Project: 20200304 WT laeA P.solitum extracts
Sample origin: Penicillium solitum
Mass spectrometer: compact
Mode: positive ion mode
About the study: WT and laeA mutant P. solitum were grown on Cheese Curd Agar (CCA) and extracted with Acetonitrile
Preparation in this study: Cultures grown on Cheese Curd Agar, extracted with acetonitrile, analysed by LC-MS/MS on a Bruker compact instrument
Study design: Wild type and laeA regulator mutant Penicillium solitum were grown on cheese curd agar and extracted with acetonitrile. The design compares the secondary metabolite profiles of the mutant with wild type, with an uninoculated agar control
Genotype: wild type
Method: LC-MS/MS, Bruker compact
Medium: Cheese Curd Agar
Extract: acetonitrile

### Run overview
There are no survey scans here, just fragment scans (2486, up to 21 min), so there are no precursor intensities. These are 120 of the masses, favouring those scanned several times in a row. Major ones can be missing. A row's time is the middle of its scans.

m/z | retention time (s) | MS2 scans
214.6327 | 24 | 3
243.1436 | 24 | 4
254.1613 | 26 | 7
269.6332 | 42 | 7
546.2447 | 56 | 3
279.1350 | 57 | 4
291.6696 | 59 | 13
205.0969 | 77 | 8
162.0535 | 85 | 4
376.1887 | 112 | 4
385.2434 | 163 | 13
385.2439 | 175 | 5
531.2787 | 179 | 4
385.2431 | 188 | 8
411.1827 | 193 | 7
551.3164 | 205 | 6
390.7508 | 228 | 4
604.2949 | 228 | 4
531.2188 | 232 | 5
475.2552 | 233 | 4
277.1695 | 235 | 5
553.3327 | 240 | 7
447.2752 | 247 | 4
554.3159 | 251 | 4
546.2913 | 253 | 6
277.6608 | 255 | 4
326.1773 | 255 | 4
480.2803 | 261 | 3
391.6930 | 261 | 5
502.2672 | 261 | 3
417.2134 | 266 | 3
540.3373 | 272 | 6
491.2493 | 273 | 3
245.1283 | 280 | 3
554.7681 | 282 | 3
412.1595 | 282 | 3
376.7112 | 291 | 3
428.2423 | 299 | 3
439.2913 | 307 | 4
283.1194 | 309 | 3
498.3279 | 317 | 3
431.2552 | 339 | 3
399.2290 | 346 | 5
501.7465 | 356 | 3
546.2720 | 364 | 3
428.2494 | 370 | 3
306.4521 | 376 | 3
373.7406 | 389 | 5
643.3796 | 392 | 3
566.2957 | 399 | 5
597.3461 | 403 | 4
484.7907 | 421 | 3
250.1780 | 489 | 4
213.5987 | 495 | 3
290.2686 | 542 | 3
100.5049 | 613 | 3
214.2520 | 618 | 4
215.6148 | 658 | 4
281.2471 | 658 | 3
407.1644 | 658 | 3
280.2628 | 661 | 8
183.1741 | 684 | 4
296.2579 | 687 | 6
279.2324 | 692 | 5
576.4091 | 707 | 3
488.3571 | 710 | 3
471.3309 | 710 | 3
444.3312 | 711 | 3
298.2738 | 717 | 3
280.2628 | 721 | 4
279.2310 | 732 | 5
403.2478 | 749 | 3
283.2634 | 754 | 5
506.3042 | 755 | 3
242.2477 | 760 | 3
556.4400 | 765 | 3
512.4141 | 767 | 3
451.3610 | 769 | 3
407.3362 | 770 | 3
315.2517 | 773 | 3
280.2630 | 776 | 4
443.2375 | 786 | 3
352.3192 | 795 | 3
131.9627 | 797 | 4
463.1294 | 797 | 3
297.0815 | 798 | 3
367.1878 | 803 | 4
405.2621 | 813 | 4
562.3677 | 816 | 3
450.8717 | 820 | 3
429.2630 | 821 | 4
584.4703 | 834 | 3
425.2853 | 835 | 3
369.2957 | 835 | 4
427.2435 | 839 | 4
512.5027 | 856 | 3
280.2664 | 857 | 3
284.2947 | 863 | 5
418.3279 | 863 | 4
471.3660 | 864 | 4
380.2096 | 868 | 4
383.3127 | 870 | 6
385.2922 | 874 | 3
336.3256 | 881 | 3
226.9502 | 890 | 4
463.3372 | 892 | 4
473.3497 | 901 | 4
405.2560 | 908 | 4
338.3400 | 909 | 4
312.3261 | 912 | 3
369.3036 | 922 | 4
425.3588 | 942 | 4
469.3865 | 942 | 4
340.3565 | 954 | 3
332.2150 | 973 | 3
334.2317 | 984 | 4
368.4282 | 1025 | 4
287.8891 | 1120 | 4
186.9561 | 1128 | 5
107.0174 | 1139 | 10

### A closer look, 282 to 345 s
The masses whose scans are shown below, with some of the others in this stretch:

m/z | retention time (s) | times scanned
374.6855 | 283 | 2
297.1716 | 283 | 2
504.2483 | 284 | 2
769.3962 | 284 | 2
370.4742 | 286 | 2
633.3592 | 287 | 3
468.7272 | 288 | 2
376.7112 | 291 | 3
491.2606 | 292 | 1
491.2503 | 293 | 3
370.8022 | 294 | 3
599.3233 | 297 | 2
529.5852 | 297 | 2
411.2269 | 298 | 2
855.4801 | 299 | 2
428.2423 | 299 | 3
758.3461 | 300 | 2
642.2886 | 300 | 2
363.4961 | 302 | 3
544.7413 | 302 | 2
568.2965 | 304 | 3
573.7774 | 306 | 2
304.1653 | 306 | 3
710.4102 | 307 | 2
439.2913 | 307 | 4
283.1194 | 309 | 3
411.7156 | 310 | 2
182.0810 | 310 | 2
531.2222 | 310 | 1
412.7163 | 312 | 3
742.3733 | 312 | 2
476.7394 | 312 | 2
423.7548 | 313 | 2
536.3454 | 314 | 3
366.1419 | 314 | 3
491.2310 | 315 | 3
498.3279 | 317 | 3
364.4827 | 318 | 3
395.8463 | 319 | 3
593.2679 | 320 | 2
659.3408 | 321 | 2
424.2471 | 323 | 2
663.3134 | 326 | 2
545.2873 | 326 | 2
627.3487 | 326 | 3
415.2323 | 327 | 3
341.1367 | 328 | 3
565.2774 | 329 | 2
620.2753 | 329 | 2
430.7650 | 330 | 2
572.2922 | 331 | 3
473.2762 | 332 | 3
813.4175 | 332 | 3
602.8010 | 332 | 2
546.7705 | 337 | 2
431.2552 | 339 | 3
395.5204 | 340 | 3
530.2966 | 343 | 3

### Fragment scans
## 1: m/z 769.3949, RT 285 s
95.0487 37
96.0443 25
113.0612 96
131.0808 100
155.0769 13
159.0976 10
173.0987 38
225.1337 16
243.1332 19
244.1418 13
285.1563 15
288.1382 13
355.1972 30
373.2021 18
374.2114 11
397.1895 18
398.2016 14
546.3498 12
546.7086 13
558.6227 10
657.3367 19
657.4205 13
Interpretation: Likely formula C35H56N6O13 ([M+H]+, ion C35H57N6O13+). Estimated probability 0.74.
Possible structures for C35H56N6O13 [M+H]+ (probability): 45% desferricoprogen, CC(=O)NC(CCCN(O)C(=O)C=C(C)CCO)C(=O)OCCC(C)=CC(=O)N(O)CCCC1NC(=O)C(CCCN(O)C(=O)C=C(C)CCO)NC1=O; 12% CC(=O)NC(CCN(O)C(=O)C=C(C)CCO)CC(=O)OCCC(C)=CC(=O)N(O)CCCC1NC(=O)C(CCCN(O)C(=O)C=C(C)CCO)NC1=O; 43% something else
Fragment ions: 657.3367 C30H49N4O12+; 131.0808 C5H11N2O2+; 113.0612 C6H9O2+; 96.0443 C5H6NO+; 95.0487 C6H7O+

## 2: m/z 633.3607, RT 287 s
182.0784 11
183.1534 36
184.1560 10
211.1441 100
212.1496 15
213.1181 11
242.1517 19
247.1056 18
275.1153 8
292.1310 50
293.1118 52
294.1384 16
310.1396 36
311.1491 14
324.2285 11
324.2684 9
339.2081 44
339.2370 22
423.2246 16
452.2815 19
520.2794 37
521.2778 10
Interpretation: Likely formula C31H48N6O8 ([M+H]+, ion C31H49N6O8+). Estimated probability 0.95. Likely class: Polypeptides.
Fragment ions: 213.1181 C5H17N4O5+; 211.1441 C11H19N2O2+; 182.0784 C4H12N3O5+

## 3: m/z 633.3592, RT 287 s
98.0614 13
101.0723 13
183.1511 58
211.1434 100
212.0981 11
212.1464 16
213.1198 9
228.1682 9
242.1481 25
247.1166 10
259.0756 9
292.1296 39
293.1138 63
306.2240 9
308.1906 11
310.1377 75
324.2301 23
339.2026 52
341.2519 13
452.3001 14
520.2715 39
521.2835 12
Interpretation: Likely formula C31H48N6O8 ([M+H]+, ion C31H49N6O8+). Estimated probability 0.94. Likely class: Polypeptides.
Fragment ions: 292.1296 C14H18N3O4+; 228.1682 C11H22N3O2+; 213.1198 C5H17N4O5+; 211.1434 C11H19N2O2+; 183.1511 C10H19N2O+; 101.0723 C4H9N2O+; 98.0614 C5H8NO+

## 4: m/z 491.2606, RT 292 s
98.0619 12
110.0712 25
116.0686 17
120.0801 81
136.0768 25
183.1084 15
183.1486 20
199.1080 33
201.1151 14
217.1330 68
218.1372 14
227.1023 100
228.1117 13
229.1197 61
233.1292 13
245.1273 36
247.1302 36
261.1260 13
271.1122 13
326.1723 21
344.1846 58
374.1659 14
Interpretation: Ion formula probably C23H35N6O6+. This spectrum alone may not be enough to confirm it. Estimated probability 0.53.
Fragment ions: 233.1292 C13H17N2O2+; 217.1330 C13H17N2O+; 199.1080 C9H15N2O3+; 183.1486 C10H19N2O+; 183.1084 C4H15N4O4+; 136.0768 C8H10NO+; 120.0801 C8H10N+; 110.0712 C5H8N3+; 98.0619 C5H8NO+

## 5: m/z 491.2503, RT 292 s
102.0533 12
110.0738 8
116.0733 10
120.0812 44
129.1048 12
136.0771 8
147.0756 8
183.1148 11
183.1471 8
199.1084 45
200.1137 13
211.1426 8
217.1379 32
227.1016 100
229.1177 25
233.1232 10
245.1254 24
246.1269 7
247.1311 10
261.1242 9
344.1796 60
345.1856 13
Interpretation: Likely formula C24H34N4O7 ([M+H]+, ion C24H35N4O7+). Estimated probability 0.95. Likely class: Polypeptides.
Possible structures for C24H34N4O7 [M+H]+ (probability): 23% CC(C)C(NC(=O)C(CCC(=O)O)NC(=O)C1CCCN1C(=O)C(N)Cc1ccccc1)C(=O)O (in silico); 77% something else
Fragment ions: 261.1242 C14H17N2O3+; 245.1254 C9H17N4O4+; 233.1232 C8H17N4O4+; 229.1177 C10H17N2O4+; 227.1016 C10H15N2O4+; 199.1084 C9H15N2O3+; 183.1471 C10H19N2O+; 147.0756 C5H11N2O3+; 136.0771 C8H10NO+; 120.0812 C8H10N+

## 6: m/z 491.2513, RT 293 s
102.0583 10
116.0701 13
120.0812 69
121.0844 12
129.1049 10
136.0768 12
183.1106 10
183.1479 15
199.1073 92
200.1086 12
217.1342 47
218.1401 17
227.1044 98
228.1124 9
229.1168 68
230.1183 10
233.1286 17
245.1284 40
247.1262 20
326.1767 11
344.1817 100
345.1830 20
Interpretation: Likely formula C24H34N4O7 ([M+H]+, ion C24H35N4O7+). Estimated probability 0.95. Likely class: Polypeptides.
Possible structures for C24H34N4O7 [M+H]+ (probability): 23% CC(C)C(NC(=O)C(CCC(=O)O)NC(=O)C1CCCN1C(=O)C(N)Cc1ccccc1)C(=O)O (in silico); 77% something else
Fragment ions: 326.1767 C20H24NO3+; 247.1262 C10H19N2O5+; 245.1284 C14H17N2O2+; 233.1286 C13H17N2O2+; 228.1124 C13H14N3O+; 217.1342 C13H17N2O+; 199.1073 C9H15N2O3+; 183.1479 C10H19N2O+; 183.1106 C4H15N4O4+; 136.0768 C8H10NO+; 120.0812 C8H10N+; 116.0701 C5H10NO2+

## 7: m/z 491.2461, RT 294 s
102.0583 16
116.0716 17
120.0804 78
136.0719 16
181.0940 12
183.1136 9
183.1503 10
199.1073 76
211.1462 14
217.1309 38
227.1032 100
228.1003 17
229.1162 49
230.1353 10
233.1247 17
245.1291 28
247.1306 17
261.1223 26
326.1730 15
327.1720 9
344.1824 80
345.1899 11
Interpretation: Likely formula C24H34N4O7 ([M+H]+, ion C24H35N4O7+). Estimated probability 0.91. Likely class: Polypeptides. This scan alone may not settle the call.
Possible structures for C24H34N4O7 [M+H]+ (probability): 21% CC(C)C(NC(=O)C(CCC(=O)O)NC(=O)C1CCCN1C(=O)C(N)Cc1ccccc1)C(=O)O (in silico); 79% something else
Fragment ions: 327.1720 C19H23N2O3+; 245.1291 C14H17N2O2+; 233.1247 C8H17N4O4+; 227.1032 C10H15N2O4+; 199.1073 C9H15N2O3+; 183.1503 C10H19N2O+; 183.1136 C9H15N2O2+; 181.0940 C4H13N4O4+; 136.0719 C3H10N3O3+; 120.0804 C8H10N+; 116.0716 C5H10NO2+

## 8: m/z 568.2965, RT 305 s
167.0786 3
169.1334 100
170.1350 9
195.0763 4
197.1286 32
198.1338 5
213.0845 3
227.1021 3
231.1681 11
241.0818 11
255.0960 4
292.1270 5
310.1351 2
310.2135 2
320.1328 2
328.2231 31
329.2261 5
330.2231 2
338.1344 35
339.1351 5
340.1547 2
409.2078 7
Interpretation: Likely formula C26H41N5O9 ([M+H]+, ion C26H42N5O9+). Estimated probability 0.97. Likely class: Polypeptides.
Possible structures for C26H41N5O9 [M+H]+ (probability): 8% CC(C)CC(NC(=O)C(NC(=O)C1CCCN1C(=O)C(CCC(=O)O)NC(=O)C1CCC(=O)N1)C(C)C)C(=O)O (in silico); 3% CCC(C)C(NC(=O)C(NC(=O)C1CCCN1C(=O)C(CCC(=O)O)NC(=O)C1CCC(=O)N1)C(C)C)C(=O)O (in silico); 89% something else
Fragment ions: 241.0818 C10H13N2O5+; 231.1681 C11H23N2O3+; 197.1286 C10H17N2O2+; 195.0763 C9H11N2O3+; 169.1334 C9H17N2O+

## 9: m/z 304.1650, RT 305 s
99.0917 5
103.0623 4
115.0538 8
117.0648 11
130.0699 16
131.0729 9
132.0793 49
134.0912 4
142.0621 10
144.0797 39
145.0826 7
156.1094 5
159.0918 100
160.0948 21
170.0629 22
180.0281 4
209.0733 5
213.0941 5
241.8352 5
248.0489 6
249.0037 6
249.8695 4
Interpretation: [M+H]+ of C16H21N3O3; a weak lead is tryptophylvaline, CC(C)C(NC(=O)C(N)Cc1c[nH]c2ccccc12)C(=O)O or something close to it. Estimated probability 0.66. Likely class: Carboxylic acids and derivatives.
Fragment ions: 209.0733 C13H9N2O+; 159.0918 C10H11N2+; 144.0797 C10H10N+; 142.0621 C5H8N3O2+; 134.0912 C4H12N3O2+; 132.0793 C9H10N+; 117.0648 C4H9N2O2+; 115.0538 C9H7+; 99.0917 C5H11N2+

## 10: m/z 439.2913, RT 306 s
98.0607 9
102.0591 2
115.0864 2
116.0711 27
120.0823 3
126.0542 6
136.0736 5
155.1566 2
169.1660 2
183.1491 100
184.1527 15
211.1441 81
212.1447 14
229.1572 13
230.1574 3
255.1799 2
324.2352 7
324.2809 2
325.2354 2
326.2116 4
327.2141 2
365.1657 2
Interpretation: Likely formula C22H38N4O5 ([M+H]+, ion C22H39N4O5+). Estimated probability 0.94. Likely class: Polypeptides.
Possible structures for C22H38N4O5 [M+H]+ (probability): 7% CC(C)CC(N)C(=O)N1CCCC1C(=O)NC(CC(C)C)C(=O)N1CCCC1C(=O)O (in silico); 4% CCC(C)C(N)C(=O)N1CCCC1C(=O)NC(CC(C)C)C(=O)N1CCCC1C(=O)O (in silico); 3% CCC(C)C(NC(=O)C1CCCN1C(=O)C(N)CC(C)C)C(=O)N1CCCC1C(=O)O (in silico); 86% something else
Fragment ions: 211.1441 C11H19N2O2+; 183.1491 C10H19N2O+; 126.0542 C6H8NO2+; 116.0711 C5H10NO2+; 98.0607 C5H8NO+

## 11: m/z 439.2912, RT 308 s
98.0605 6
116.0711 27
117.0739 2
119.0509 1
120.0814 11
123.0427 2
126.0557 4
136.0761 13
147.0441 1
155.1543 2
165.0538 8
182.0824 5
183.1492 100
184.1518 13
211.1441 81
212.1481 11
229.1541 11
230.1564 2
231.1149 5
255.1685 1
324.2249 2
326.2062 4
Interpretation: Likely formula C22H38N4O5 ([M+H]+, ion C22H39N4O5+). Estimated probability 0.94. Likely class: Polypeptides.
Possible structures for C22H38N4O5 [M+H]+ (probability): 7% CC(C)CC(N)C(=O)N1CCCC1C(=O)NC(CC(C)C)C(=O)N1CCCC1C(=O)O (in silico); 4% CCC(C)C(N)C(=O)N1CCCC1C(=O)NC(CC(C)C)C(=O)N1CCCC1C(=O)O (in silico); 3% CCC(C)C(NC(=O)C1CCCN1C(=O)C(N)CC(C)C)C(=O)N1CCCC1C(=O)O (in silico); 86% something else
Fragment ions: 326.2062 C16H28N3O4+; 229.1541 C11H21N2O3+; 211.1441 C11H19N2O2+; 183.1492 C10H19N2O+; 182.0824 C9H12NO3+; 165.0538 C9H9O3+; 136.0761 C8H10NO+; 126.0557 C6H8NO2+; 120.0814 C8H10N+; 116.0711 C5H10NO2+; 98.0605 C5H8NO+

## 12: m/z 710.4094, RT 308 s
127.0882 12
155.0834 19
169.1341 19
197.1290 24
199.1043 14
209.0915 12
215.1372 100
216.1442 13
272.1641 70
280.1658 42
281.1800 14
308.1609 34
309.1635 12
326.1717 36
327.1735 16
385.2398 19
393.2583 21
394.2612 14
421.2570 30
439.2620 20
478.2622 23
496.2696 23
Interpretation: [M+H]+ of C33H55N7O10; a weak lead is CC(C)CC(NC(=O)C(NC(=O)C1CCCN1C(=O)C(N)CCC(=O)O)C(C)C)C(=O)NCC(=O)N1CCCC1C(=O)NC(C(=O)O)C(C)C or something close to it. Estimated probability 0.61. Likely class: Polypeptides.
Fragment ions: 281.1800 C10H25N4O5+; 280.1658 C14H22N3O3+; 216.1442 C8H18N5O2+; 209.0915 C10H13N2O3+; 199.1043 C4H15N4O5+; 197.1290 C10H17N2O2+; 169.1341 C9H17N2O+; 155.0834 C7H11N2O2+; 127.0882 C6H11N2O+

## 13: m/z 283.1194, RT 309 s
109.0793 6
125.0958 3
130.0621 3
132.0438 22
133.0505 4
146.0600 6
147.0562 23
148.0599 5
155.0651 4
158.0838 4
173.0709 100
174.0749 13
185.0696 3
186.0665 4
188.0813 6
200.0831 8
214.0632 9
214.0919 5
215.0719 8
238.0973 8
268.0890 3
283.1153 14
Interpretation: Likely formula C15H14N4O2 ([M+H]+, ion C15H15N4O2+). Estimated probability 0.91. Likely class: Diazanaphthalenes.
Fragment ions: 238.0973 C14H12N3O+; 214.0632 C11H8N3O2+; 200.0831 C11H10N3O+; 188.0813 C10H10N3O+; 173.0709 C10H9N2O+; 147.0562 C8H7N2O+; 146.0600 C9H8NO+; 133.0505 C6H5N4+; 132.0438 C8H6NO+

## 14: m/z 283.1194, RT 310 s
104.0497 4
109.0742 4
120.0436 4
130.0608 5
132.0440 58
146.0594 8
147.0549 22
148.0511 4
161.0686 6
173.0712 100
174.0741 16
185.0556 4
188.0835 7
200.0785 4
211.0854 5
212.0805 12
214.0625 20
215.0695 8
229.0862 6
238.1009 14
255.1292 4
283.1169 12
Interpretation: Likely formula C15H14N4O2 ([M+H]+, ion C15H15N4O2+). Estimated probability 0.91. Likely class: Diazanaphthalenes.
Fragment ions: 283.1169 C15H15N4O2+ (precursor); 214.0625 C11H8N3O2+; 212.0805 C12H10N3O+; 211.0854 C13H11N2O+; 173.0712 C10H9N2O+; 148.0511 C7H6N3O+; 147.0549 C8H7N2O+; 146.0594 C9H8NO+; 132.0440 C8H6NO+; 130.0608 C4H8N3O2+; 120.0436 C7H6NO+; 109.0742 C6H9N2+; 104.0497 C7H6N+

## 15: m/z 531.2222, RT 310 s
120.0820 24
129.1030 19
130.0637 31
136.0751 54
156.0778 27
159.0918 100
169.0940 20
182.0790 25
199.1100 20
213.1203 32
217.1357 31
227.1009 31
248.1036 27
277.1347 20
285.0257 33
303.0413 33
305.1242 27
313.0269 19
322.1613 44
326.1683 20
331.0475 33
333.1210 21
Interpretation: Ion formula probably C24H31N6O8+. This spectrum alone may not be enough to confirm it. Estimated probability 0.60.
Fragment ions: 331.0475 C16H11O8+; 277.1347 C18H17N2O+; 248.1036 C12H14N3O3+; 217.1357 C13H17N2O+; 213.1203 C5H17N4O5+; 159.0918 C10H11N2+; 156.0778 C6H10N3O2+; 136.0751 C8H10NO+; 130.0637 C9H8N+; 129.1030 C6H13N2O+; 120.0820 C8H10N+

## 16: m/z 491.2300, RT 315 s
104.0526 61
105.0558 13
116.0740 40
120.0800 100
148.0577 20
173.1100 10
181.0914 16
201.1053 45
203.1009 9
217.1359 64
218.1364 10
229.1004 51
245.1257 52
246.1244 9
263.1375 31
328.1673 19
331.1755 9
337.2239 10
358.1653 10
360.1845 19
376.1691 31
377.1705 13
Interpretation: Likely formula C24H34N4O5S ([M+H]+, ion C24H35N4O5S+). Estimated probability 0.74.
Possible structures for C24H34N4O5S [M+H]+ (probability): 11% CSCCC(N)C(=O)N1CCCC1C(=O)NC(Cc1ccccc1)C(=O)N1CCCC1C(=O)O (in silico); 4% CSCCC(NC(=O)C1CCCN1C(=O)C(N)Cc1ccccc1)C(=O)N1CCCC1C(=O)O (in silico); 85% something else
Fragment ions: 203.1009 C8H15N2O4+; 201.1053 C9H17N2OS+; 173.1100 C8H17N2S+; 120.0800 C8H10N+; 104.0526 C4H10NS+

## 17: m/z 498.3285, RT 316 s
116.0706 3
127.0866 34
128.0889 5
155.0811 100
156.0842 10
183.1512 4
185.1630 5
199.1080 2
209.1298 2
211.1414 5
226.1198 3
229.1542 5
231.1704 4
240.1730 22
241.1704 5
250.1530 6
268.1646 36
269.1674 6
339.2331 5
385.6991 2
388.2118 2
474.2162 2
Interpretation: Likely formula C24H43N5O6 ([M+H]+, ion C24H44N5O6+). Estimated probability 0.94. Likely class: Polypeptides.
Fragment ions: 241.1704 C16H21N2+; 231.1704 C11H23N2O3+; 229.1542 C11H21N2O3+; 211.1414 C6H19N4O4+; 155.0811 C7H11N2O2+; 127.0866 C6H11N2O+

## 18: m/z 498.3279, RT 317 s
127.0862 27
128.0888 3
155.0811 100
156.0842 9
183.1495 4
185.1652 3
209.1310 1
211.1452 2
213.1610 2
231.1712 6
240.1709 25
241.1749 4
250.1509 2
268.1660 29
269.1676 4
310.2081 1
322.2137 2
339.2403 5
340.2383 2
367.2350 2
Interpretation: Likely formula C24H43N5O6 ([M+H]+, ion C24H44N5O6+). Estimated probability 0.96. Likely class: Polypeptides.
Fragment ions: 268.1660 C13H22N3O3+; 240.1709 C12H22N3O2+; 231.1712 C11H23N2O3+; 183.1495 C10H19N2O+; 155.0811 C7H11N2O2+; 127.0862 C6H11N2O+

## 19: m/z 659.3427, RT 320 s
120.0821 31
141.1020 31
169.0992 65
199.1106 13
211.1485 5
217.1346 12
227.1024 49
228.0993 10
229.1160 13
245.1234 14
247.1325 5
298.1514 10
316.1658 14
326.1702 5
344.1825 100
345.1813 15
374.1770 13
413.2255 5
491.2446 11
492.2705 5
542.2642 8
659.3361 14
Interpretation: Likely formula C32H46N6O9 ([M+H]+, ion C32H47N6O9+). Estimated probability 0.96. Likely class: Carboxylic acids and derivatives.
Possible structures for C32H46N6O9 [M+H]+ (probability): 22% CC(N)C(=O)N1CCCC1C(=O)NC(Cc1ccccc1)C(=O)N1CCCC1C(=O)NC(CCC(=O)O)C(=O)NC(C(=O)O)C(C)C (in silico); 78% something else
Fragment ions: 659.3361 C32H47N6O9+ (precursor); 542.2642 C27H36N5O7+; 316.1658 C17H22N3O3+; 217.1346 C13H17N2O+; 211.1485 C16H19+; 199.1106 C14H15O+; 141.1020 C7H13N2O+; 120.0821 C8H10N+

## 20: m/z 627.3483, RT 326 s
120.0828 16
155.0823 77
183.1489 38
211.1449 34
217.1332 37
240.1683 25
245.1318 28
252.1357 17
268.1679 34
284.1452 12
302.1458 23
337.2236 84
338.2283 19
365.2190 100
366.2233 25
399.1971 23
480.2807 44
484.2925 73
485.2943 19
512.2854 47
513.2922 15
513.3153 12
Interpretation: Likely formula C32H46N6O7 ([M+H]+, ion C32H47N6O7+). Estimated probability 0.83. Likely class: Polypeptides.
Possible structures for C32H46N6O7 [M+H]+ (probability): 7% CCC(C)C(NC(=O)C1CCCN1C(=O)CNC(=O)C1CCCN1C(=O)C(N)Cc1ccccc1)C(=O)N1CCCC1C(=O)O (in silico); 5% CC(C)CC(NC(=O)C1CCCN1C(=O)CNC(=O)C1CCCN1C(=O)C(N)Cc1ccccc1)C(=O)N1CCCC1C(=O)O (in silico); 88% something else
Fragment ions: 512.2854 C27H38N5O5+; 399.1971 C16H27N6O6+; 302.1458 C11H20N5O5+; 245.1318 C19H17+; 217.1332 C13H17N2O+; 211.1449 C11H19N2O2+; 183.1489 C10H19N2O+; 155.0823 C7H11N2O2+

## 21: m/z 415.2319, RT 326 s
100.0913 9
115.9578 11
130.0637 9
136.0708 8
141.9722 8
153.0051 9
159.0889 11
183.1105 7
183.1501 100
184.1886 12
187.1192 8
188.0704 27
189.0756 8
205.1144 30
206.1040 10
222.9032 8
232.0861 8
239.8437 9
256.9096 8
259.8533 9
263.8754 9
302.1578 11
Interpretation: [M+H]+ of C22H30N4O4; a weak lead is CC(C)CC(NC(=O)C1CCCN1)C(=O)NC(Cc1c[nH]c2ccccc12)C(=O)O or something close to it. This scan alone may not settle the call. Estimated probability 0.50.
Possible structures for C22H30N4O4 [M+H]+ (probability): 22% CC(C)CC(NC(=O)C1CCCN1)C(=O)NC(Cc1c[nH]c2ccccc12)C(=O)O; 16% CCC(C)C(NC(=O)C1CCCN1)C(=O)NC(Cc1c[nH]c2ccccc12)C(=O)O; 62% something else
Fragment ions: 188.0704 C11H10NO2+; 187.1192 C7H15N4O2+; 183.1501 C10H19N2O+; 183.1105 C4H15N4O4+; 153.0051 C4HN4O3+; 136.0708 C3H10N3O3+; 130.0637 C9H8N+

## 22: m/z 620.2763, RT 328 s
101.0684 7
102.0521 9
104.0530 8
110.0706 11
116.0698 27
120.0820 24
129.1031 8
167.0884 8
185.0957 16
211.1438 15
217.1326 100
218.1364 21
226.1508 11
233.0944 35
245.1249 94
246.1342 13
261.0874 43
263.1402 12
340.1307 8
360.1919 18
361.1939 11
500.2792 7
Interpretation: Likely formula C29H41N5O8S ([M+H]+, ion C29H42N5O8S+). Estimated probability 0.92. Likely class: Polypeptides.
Possible structures for C29H41N5O8S [M+H]+ (probability): 23% CSCCC(NC(=O)C(N)CCC(=O)O)C(=O)N1CCCC1C(=O)NC(Cc1ccccc1)C(=O)N1CCCC1C(=O)O (in silico); 77% something else
Fragment ions: 245.1249 C9H17N4O4+; 226.1508 C6H20N5O4+; 217.1326 C13H17N2O+; 211.1438 C11H19N2O2+; 185.0957 C13H13O+; 167.0884 C10H15S+; 129.1031 C6H13N2O+; 120.0820 C8H10N+; 116.0698 C5H10NO2+; 110.0706 C5H8N3+; 104.0530 C4H10NS+

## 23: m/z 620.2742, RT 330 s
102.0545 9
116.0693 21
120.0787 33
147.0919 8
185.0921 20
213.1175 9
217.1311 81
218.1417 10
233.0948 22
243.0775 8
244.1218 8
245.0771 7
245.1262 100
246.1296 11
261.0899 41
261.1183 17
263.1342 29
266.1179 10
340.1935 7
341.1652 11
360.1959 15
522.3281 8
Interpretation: Likely formula C29H41N5O8S ([M+H]+, ion C29H42N5O8S+). Estimated probability 0.93. Likely class: Polypeptides. This scan alone may not settle the call.
Possible structures for C29H41N5O8S [M+H]+ (probability): 21% CSCCC(NC(=O)C(N)CCC(=O)O)C(=O)N1CCCC1C(=O)NC(Cc1ccccc1)C(=O)N1CCCC1C(=O)O (in silico); 79% something else
Fragment ions: 185.0921 C8H13N2O3+; 147.0919 C9H11N2+; 102.0545 C4H8NO2+

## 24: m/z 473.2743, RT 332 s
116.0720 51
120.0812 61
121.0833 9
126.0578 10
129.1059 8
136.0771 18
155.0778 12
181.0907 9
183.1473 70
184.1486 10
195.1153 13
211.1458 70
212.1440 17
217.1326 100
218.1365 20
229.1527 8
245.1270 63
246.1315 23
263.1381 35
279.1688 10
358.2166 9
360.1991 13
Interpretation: Ion formula probably C25H37N4O5+. Estimated probability 0.65.
Fragment ions: 360.1991 C24H26NO2+; 229.1527 C11H21N2O3+; 217.1326 C13H17N2O+; 212.1440 C15H18N+; 195.1153 C15H15+; 183.1473 C10H19N2O+; 136.0771 C8H10NO+; 120.0812 C8H10N+; 116.0720 C5H10NO2+

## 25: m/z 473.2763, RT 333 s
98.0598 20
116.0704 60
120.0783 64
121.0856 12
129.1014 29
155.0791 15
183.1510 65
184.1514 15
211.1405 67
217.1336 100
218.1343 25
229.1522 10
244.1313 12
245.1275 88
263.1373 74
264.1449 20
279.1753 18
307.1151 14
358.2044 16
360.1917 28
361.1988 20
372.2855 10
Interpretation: Likely formula C25H36N4O5 ([M+H]+, ion C25H37N4O5+). Estimated probability 0.74.
Possible structures for C25H36N4O5 [M+H]+ (probability): 8% CC(C)CC(N)C(=O)N1CCCC1C(=O)NC(Cc1ccccc1)C(=O)N1CCCC1C(=O)O (in silico); 3% CCC(C)C(N)C(=O)N1CCCC1C(=O)NC(Cc1ccccc1)C(=O)N1CCCC1C(=O)O (in silico); 89% something else
Fragment ions: 279.1753 C20H23O+; 245.1275 C14H17N2O2+; 229.1522 C11H21N2O3+; 217.1336 C13H17N2O+; 211.1405 C6H19N4O4+; 183.1510 C10H19N2O+; 129.1014 C6H13N2O+; 121.0856 C5H13O3+; 116.0704 C5H10NO2+; 98.0598 C5H8NO+

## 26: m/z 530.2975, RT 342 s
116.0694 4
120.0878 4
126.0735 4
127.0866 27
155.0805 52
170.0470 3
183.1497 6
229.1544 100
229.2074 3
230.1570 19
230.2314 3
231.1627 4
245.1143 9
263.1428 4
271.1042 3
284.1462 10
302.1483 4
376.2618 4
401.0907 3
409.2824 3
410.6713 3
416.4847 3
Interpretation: [M+H]+ of C27H39N5O6; a weak lead is CCC(C)C(NC(=O)C1CCCN1C(=O)C(Cc1ccccc1)NC(=O)C1CCCN1C(=O)CN)C(=O)O or something close to it. Estimated probability 0.52. Likely class: Polypeptides.
Possible structures for C27H39N5O6 [M+H]+ (probability): 20% CCC(C)C(NC(=O)C1CCCN1C(=O)C(Cc1ccccc1)NC(=O)C1CCCN1C(=O)CN)C(=O)O; 13% CC(C)CC(NC(=O)C1CCCN1C(=O)C(Cc1ccccc1)NC(=O)C1CCCN1C(=O)CN)C(=O)O; 67% something else
Fragment ions: 245.1143 C10H17N2O5+; 229.1544 C11H21N2O3+; 183.1497 C10H19N2O+; 155.0805 C7H11N2O2+; 127.0866 C6H11N2O+

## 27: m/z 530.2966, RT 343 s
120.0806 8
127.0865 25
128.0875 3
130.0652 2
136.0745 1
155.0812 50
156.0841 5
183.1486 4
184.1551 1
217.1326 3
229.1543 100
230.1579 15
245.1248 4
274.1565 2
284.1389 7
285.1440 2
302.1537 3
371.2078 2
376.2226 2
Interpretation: Likely formula C27H39N5O6 ([M+H]+, ion C27H40N5O6+). Estimated probability 0.98. Likely class: Polypeptides.
Possible structures for C27H39N5O6 [M+H]+ (probability): 49% CCC(C)C(NC(=O)C1CCCN1C(=O)C(Cc1ccccc1)NC(=O)C1CCCN1C(=O)CN)C(=O)O; 21% CC(C)CC(NC(=O)C1CCCN1C(=O)C(Cc1ccccc1)NC(=O)C1CCCN1C(=O)CN)C(=O)O; 30% something else
Fragment ions: 284.1389 C16H18N3O2+; 229.1543 C11H21N2O3+; 183.1486 C10H19N2O+; 155.0812 C7H11N2O2+; 127.0865 C6H11N2O+; 120.0806 C8H10N+

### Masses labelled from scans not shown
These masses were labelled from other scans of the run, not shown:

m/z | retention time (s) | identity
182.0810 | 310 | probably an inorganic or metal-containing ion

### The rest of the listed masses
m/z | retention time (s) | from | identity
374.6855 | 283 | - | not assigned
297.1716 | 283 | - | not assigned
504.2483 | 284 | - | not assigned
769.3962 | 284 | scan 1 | probably C35H56N6O13 [M+H]+
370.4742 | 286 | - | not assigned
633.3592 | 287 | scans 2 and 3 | probably C31H48N6O8 [M+H]+
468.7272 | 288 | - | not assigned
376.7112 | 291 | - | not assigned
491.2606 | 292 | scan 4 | tentatively C23H35N6O6+
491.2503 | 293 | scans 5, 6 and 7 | probably C24H34N4O7 [M+H]+
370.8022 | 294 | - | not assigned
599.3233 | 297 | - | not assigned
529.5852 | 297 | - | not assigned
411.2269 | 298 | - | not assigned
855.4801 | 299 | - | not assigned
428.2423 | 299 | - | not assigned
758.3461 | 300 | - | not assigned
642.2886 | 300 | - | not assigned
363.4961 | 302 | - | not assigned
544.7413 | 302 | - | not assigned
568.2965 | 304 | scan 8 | probably C26H41N5O9 [M+H]+
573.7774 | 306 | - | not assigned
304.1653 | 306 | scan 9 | tentatively tryptophylvaline or an isomer, C16H21N3O3 [M+H]+
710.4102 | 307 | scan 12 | tentatively CC(C)CC(NC(=O)C(NC(=O)C1CCCN1C(=O)C(N)CCC(=O)O)C(C)C)C(=O)NCC(=O)N1CCCC1C(=O)NC(C(=O)O)C(C)C or an isomer, C33H55N7O10 [M+H]+
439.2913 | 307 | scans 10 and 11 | probably C22H38N4O5 [M+H]+
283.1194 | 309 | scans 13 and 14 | probably C15H14N4O2 [M+H]+
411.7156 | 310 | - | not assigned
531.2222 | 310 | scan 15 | tentatively C24H31N6O8+
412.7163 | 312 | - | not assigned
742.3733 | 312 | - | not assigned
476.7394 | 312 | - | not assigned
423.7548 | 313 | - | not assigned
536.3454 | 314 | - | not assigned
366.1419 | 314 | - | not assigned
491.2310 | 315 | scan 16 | probably C24H34N4O5S [M+H]+
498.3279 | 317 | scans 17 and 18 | probably C24H43N5O6 [M+H]+
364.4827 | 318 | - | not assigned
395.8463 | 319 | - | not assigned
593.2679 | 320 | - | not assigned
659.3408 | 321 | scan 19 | probably C32H46N6O9 [M+H]+
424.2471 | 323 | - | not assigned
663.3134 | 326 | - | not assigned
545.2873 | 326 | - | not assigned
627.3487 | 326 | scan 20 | probably C32H46N6O7 [M+H]+
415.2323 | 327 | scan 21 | tentatively CC(C)CC(NC(=O)C1CCCN1)C(=O)NC(Cc1c[nH]c2ccccc12)C(=O)O or an isomer, C22H30N4O4 [M+H]+
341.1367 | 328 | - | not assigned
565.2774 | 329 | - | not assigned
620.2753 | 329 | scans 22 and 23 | probably C29H41N5O8S [M+H]+
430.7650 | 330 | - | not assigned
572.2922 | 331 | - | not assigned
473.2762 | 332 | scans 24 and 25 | probably C25H36N4O5 [M+H]+
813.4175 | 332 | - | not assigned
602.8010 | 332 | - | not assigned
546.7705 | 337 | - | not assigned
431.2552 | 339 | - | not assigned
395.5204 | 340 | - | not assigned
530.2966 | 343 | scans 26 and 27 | tentatively CCC(C)C(NC(=O)C1CCCN1C(=O)C(Cc1ccccc1)NC(=O)C1CCCN1C(=O)CN)C(=O)O or an isomer, C27H39N5O6 [M+H]+